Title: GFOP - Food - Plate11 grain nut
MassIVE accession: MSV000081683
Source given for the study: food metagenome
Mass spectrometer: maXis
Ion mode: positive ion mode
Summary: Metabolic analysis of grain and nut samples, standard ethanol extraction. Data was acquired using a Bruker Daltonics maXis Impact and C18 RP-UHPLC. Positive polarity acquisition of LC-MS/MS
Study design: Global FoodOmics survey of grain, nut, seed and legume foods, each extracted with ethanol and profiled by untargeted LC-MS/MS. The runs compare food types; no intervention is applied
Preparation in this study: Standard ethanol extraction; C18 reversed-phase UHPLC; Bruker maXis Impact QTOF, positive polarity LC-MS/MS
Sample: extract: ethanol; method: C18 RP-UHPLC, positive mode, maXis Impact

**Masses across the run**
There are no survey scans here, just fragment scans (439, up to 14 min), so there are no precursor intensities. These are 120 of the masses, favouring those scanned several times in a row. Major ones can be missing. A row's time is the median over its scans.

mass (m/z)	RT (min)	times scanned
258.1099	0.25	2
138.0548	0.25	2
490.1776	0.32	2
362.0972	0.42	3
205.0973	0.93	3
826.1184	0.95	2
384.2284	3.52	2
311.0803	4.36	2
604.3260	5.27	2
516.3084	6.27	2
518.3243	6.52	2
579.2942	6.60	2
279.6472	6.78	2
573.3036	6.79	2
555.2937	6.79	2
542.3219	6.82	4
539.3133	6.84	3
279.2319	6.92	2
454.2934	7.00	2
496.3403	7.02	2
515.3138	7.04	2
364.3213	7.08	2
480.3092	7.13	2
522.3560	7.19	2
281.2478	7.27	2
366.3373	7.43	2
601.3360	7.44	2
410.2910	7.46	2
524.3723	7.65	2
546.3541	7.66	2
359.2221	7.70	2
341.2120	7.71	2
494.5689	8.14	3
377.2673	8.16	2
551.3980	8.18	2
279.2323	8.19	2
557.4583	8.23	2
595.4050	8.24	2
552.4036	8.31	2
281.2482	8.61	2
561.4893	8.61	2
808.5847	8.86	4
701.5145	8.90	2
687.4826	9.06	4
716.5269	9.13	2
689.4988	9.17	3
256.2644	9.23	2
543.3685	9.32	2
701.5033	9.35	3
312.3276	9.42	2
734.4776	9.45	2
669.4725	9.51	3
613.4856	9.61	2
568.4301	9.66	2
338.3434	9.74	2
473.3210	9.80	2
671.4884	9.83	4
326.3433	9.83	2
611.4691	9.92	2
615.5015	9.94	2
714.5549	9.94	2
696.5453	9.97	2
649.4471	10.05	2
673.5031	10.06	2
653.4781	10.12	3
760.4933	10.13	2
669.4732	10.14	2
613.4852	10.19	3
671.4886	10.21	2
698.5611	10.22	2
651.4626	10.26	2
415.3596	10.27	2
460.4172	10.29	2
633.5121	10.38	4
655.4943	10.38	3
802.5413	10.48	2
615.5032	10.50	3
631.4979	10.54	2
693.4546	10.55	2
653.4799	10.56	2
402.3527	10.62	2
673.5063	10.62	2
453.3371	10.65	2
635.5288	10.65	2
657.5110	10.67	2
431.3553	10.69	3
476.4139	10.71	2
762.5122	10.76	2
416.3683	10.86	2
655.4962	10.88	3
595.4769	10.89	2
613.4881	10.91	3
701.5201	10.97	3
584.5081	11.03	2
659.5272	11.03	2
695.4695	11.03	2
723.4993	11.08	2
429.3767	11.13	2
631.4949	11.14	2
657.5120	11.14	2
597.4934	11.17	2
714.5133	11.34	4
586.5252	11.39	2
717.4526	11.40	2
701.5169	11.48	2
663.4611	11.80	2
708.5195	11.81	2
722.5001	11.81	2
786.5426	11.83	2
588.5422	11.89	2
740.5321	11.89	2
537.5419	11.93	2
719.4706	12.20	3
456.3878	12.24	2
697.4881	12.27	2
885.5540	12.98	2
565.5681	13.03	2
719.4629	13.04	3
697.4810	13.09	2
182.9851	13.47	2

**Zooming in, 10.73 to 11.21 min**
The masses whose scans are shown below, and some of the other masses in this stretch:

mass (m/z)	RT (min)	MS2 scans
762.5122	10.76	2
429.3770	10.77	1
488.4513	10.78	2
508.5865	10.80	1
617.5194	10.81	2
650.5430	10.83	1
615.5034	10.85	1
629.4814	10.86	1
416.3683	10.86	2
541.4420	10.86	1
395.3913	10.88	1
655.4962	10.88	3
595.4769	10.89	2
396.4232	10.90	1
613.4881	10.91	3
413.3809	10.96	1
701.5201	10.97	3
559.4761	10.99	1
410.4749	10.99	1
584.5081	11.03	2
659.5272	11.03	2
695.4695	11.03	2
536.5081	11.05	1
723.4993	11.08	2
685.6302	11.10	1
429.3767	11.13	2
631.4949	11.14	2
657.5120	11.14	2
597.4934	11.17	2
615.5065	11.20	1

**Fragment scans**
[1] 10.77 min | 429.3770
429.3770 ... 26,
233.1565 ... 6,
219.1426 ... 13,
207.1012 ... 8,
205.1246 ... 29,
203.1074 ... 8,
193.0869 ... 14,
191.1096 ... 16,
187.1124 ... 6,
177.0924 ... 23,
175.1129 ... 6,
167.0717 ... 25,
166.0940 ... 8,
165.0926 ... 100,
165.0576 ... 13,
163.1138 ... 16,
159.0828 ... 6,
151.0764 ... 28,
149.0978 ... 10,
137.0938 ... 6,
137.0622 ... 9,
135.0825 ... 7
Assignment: By mass alone: 167.0717 C9H11O3+.

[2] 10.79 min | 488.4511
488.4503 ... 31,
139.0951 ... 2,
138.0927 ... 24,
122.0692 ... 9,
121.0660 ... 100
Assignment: By mass alone: 138.0927 C8H12NO+, 121.0660 C8H9O+.

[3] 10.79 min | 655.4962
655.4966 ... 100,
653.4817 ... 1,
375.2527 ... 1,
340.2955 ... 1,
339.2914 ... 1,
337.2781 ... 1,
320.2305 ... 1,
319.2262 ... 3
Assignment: C39H68NaO6+; most likely C39H68O6 as [M+Na]+. No structure assigned.
Peak assignments: m/z 339.2914 C21H39O3+; m/z 655.4966 C39H68NaO6+ (precursor)

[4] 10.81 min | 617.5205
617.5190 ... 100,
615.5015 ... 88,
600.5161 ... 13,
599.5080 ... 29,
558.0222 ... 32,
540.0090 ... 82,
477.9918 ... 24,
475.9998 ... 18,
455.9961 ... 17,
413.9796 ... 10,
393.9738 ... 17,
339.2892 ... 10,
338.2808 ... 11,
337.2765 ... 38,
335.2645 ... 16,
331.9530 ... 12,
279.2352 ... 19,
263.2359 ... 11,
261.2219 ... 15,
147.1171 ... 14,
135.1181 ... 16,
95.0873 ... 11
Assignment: By mass alone: 147.1171 C11H15+, 135.1181 C10H15+.

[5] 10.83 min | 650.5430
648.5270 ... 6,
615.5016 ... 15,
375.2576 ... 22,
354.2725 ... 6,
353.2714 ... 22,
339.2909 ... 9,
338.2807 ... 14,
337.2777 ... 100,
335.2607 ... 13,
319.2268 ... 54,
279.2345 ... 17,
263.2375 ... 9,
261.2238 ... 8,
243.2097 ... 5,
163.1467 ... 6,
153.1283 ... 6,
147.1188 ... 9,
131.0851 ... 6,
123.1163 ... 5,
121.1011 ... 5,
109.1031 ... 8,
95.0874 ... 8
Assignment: Comes out with scan 3, and the two masses fit one molecule, C39H68O6, as [M+Na]+ there and [M+NH4]+ here. From this scan alone: By mass alone: 153.1283 C10H17O+, 131.0851 C10H11+, 121.1011 C9H13+.

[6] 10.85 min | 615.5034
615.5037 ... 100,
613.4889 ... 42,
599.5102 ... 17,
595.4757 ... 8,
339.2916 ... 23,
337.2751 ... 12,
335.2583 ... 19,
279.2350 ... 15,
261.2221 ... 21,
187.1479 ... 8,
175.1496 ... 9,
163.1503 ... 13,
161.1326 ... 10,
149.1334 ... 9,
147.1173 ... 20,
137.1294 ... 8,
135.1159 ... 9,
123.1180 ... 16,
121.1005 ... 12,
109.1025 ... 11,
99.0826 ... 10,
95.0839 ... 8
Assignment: Best ion formula, uncertain: C39H67O5+. This scan alone may not settle the call.

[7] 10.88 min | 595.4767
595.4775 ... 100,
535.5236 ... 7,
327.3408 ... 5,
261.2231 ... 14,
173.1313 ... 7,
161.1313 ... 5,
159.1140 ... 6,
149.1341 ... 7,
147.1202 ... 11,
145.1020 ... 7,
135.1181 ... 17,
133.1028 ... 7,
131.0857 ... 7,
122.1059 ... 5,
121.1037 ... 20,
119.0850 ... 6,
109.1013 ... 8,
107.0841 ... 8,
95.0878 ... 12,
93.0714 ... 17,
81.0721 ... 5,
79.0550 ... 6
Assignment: By mass alone: 145.1020 C11H13+, 135.1181 C10H15+, 131.0857 C10H11+, 119.0850 C9H11+, 109.1013 C8H13+, 79.0550 C6H7+.

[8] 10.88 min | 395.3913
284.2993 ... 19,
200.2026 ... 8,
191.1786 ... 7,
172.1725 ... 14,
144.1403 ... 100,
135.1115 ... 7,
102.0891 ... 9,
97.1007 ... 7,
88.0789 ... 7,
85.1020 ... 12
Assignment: By mass alone: 97.1007 C7H13+, 85.1020 C6H13+.

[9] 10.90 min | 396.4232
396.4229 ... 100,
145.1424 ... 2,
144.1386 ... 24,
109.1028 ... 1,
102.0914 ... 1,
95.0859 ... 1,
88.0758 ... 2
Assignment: Best ion formula, uncertain: C26H54NO+. This scan alone may not settle the call.
Peak assignments: m/z 88.0758 C4H10NO+; m/z 95.0859 C7H11+; m/z 102.0914 C5H12NO+; m/z 144.1386 C8H18NO+; m/z 396.4229 C26H54NO+ (precursor)
Structure candidates for C26H53NO [M+H]+, most likely first: N-hexadecyldecanamide, CCCCCCCCCCCCCCCCNC(=O)CCCCCCCCC: 28%; 16-methyl-N-octylheptadecanamide, CCCCCCCCNC(=O)CCCCCCCCCCCCCCC(C)C: 14%; N-octyloctadecanamide, CCCCCCCCCCCCCCCCCC(=O)NCCCCCCCC: 10%; something else: 48%

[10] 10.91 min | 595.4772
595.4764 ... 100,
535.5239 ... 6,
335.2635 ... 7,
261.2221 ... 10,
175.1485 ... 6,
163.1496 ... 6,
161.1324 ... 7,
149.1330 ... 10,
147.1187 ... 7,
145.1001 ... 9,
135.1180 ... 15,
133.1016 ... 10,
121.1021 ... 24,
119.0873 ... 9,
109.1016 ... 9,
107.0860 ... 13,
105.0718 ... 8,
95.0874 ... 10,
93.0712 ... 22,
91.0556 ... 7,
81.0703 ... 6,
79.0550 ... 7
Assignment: By mass alone: 163.1496 C12H19+, 161.1324 C12H17+, 149.1330 C11H17+, 135.1180 C10H15+, 133.1016 C10H13+, 121.1021 C9H13+, 109.1016 C8H13+, 107.0860 C8H11+, 81.0703 C6H9+, 79.0550 C6H7+.

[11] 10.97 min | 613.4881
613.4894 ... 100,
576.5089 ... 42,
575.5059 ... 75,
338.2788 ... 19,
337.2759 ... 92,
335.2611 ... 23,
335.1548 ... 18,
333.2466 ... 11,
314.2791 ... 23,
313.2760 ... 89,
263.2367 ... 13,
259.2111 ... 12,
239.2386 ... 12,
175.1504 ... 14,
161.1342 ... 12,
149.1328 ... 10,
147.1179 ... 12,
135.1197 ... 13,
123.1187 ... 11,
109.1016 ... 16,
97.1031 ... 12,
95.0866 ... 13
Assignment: By mass alone: 149.1328 C11H17+, 147.1179 C11H15+, 109.1016 C8H13+, 95.0866 C7H11+.

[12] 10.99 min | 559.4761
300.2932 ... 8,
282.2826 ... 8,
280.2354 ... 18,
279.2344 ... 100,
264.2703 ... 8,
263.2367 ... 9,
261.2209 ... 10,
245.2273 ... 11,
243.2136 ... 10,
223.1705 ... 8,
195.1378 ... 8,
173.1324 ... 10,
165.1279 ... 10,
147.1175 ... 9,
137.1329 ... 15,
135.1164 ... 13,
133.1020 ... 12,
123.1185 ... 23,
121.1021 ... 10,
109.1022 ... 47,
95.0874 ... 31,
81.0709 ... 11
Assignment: The ion is C36H63O4+.

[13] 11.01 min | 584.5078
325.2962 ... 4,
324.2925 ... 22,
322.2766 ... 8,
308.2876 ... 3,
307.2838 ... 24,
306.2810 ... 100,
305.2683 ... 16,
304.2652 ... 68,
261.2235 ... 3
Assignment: C38H66NO3+; most likely C38H65NO3 as [M+H]+. No structure assigned.
Peak assignments: m/z 304.2652 C20H34NO+; m/z 306.2810 C20H36NO+; m/z 322.2766 C20H36NO2+; m/z 324.2925 C20H38NO2+
Structure candidates for C38H65NO3 [M+H]+, most likely first: CCC=CCC=CCC=CCCCCCCCC(=O)NCCOC(=O)CCCCCCCC=CCC=CCCCCC (in silico): 11%; something else: 89%

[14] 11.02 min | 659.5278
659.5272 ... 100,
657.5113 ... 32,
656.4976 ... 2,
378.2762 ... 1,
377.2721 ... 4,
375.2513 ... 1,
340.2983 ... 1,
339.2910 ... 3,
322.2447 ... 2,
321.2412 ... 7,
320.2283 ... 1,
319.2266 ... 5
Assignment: The ion is C39H72NaO6+.

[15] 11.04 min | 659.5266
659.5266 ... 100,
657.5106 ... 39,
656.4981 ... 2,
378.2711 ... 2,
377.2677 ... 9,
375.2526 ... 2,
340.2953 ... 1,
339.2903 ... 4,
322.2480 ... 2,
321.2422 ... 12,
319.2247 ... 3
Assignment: The ion is C39H72NaO6+.

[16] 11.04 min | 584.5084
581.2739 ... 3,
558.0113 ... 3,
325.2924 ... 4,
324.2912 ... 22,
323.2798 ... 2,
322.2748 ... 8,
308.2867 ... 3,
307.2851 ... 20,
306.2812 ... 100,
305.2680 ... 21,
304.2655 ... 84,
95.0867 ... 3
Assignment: C38H66NO3+; most likely C38H65NO3 as [M+H]+. No structure assigned.
Peak assignments: m/z 304.2655 C20H34NO+; m/z 306.2812 C20H36NO+; m/z 322.2748 C20H36NO2+; m/z 324.2912 C20H38NO2+
Structure candidates for C38H65NO3 [M+H]+, most likely first: CCC=CCC=CCC=CCCCCCCCC(=O)NCCOC(=O)CCCCCCCC=CCC=CCCCCC (in silico): 11%; something else: 89%

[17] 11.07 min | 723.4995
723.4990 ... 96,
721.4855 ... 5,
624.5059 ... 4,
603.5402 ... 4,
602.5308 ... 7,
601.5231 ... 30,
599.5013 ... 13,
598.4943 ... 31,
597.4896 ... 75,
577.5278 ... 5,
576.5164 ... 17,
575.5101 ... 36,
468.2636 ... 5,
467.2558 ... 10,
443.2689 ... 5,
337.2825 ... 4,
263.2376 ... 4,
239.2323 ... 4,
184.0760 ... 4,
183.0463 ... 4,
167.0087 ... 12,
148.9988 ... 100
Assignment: [M+Na]+ of C39H73O8P; a weak lead is CCCCCC=CCC=CCCCCCCCC(=O)OCC(COP(=O)(O)OCC)OC(=O)CCCCCCCCCCCCCCC or something close to it.
Peak assignments: m/z 148.9988 C2H7NaO4P+; m/z 167.0087 C2H9NaO5P+; m/z 263.2376 C18H31O+; m/z 467.2558 C23H41NaO6P+; m/z 599.5013 C37H68NaO4+; m/z 723.4990 C39H73NaO8P+ (precursor)

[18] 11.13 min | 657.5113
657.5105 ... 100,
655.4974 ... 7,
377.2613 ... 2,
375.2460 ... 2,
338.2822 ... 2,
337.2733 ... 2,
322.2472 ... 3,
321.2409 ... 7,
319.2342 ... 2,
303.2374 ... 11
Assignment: Best ion formula, uncertain: C39H70NaO6+. This scan alone may not settle the call.

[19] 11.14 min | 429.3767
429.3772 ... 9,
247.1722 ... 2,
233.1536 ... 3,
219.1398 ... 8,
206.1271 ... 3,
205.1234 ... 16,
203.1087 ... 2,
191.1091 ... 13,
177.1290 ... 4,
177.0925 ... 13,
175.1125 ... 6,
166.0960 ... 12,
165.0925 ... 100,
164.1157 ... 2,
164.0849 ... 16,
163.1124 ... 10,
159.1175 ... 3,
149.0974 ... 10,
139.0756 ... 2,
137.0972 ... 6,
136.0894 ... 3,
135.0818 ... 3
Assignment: C29H49O2+; most likely C29H48O2 as [M+H]+. No structure assigned.

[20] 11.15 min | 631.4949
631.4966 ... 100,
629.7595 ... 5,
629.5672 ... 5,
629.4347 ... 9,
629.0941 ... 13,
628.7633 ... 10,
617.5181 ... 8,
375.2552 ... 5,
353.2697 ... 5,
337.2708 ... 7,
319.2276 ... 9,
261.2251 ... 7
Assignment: Best ion formula, uncertain: C37H68NaO6+.

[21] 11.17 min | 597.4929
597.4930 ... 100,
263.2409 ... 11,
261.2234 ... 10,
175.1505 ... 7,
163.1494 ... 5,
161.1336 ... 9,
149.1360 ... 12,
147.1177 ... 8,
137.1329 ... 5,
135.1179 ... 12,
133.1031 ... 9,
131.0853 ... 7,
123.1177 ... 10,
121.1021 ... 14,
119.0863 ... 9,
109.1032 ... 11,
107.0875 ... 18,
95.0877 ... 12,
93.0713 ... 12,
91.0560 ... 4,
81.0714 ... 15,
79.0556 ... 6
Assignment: By mass alone: 163.1494 C12H19+, 161.1336 C12H17+, 147.1177 C11H15+, 137.1329 C10H17+, 135.1179 C10H15+, 131.0853 C10H11+, 123.1177 C9H15+, 121.1021 C9H13+, 119.0863 C9H11+.

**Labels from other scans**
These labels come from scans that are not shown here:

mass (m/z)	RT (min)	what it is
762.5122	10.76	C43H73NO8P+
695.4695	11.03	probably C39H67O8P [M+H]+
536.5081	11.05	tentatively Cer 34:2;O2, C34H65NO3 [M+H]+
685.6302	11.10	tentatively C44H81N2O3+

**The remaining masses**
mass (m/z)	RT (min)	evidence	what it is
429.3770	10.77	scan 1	unassigned
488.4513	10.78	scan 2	unassigned
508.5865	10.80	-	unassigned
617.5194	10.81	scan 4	unassigned
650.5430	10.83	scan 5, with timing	probably [M+NH4]+ of the molecule that gives 655.4962 (C39H68O6)
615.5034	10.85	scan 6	tentatively C39H67O5+
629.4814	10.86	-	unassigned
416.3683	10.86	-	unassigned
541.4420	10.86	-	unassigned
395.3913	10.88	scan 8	unassigned
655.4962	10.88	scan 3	probably C39H68O6 [M+Na]+
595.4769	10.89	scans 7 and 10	unassigned
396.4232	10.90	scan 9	tentatively C26H54NO+
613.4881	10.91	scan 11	unassigned
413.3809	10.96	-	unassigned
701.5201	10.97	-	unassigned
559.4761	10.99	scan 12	probably C36H63O4+
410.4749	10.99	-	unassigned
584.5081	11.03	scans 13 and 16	probably C38H65NO3 [M+H]+
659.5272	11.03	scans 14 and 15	probably C39H72NaO6+
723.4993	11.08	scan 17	tentatively CCCCCC=CCC=CCCCCCCCC(=O)OCC(COP(=O)(O)OCC)OC(=O)CCCCCCCCCCCCCCC or an isomer, C39H73O8P [M+Na]+
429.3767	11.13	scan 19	probably C29H48O2 [M+H]+
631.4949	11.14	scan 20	tentatively C37H68NaO6+
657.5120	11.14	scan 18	tentatively C39H70NaO6+
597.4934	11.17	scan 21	unassigned
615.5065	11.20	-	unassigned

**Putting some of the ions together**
- At 10.88 min, 2 masses probably come from one molecule, C39H68O6: 655.4962 [M+Na]+ and 650.5430 [M+NH4]+.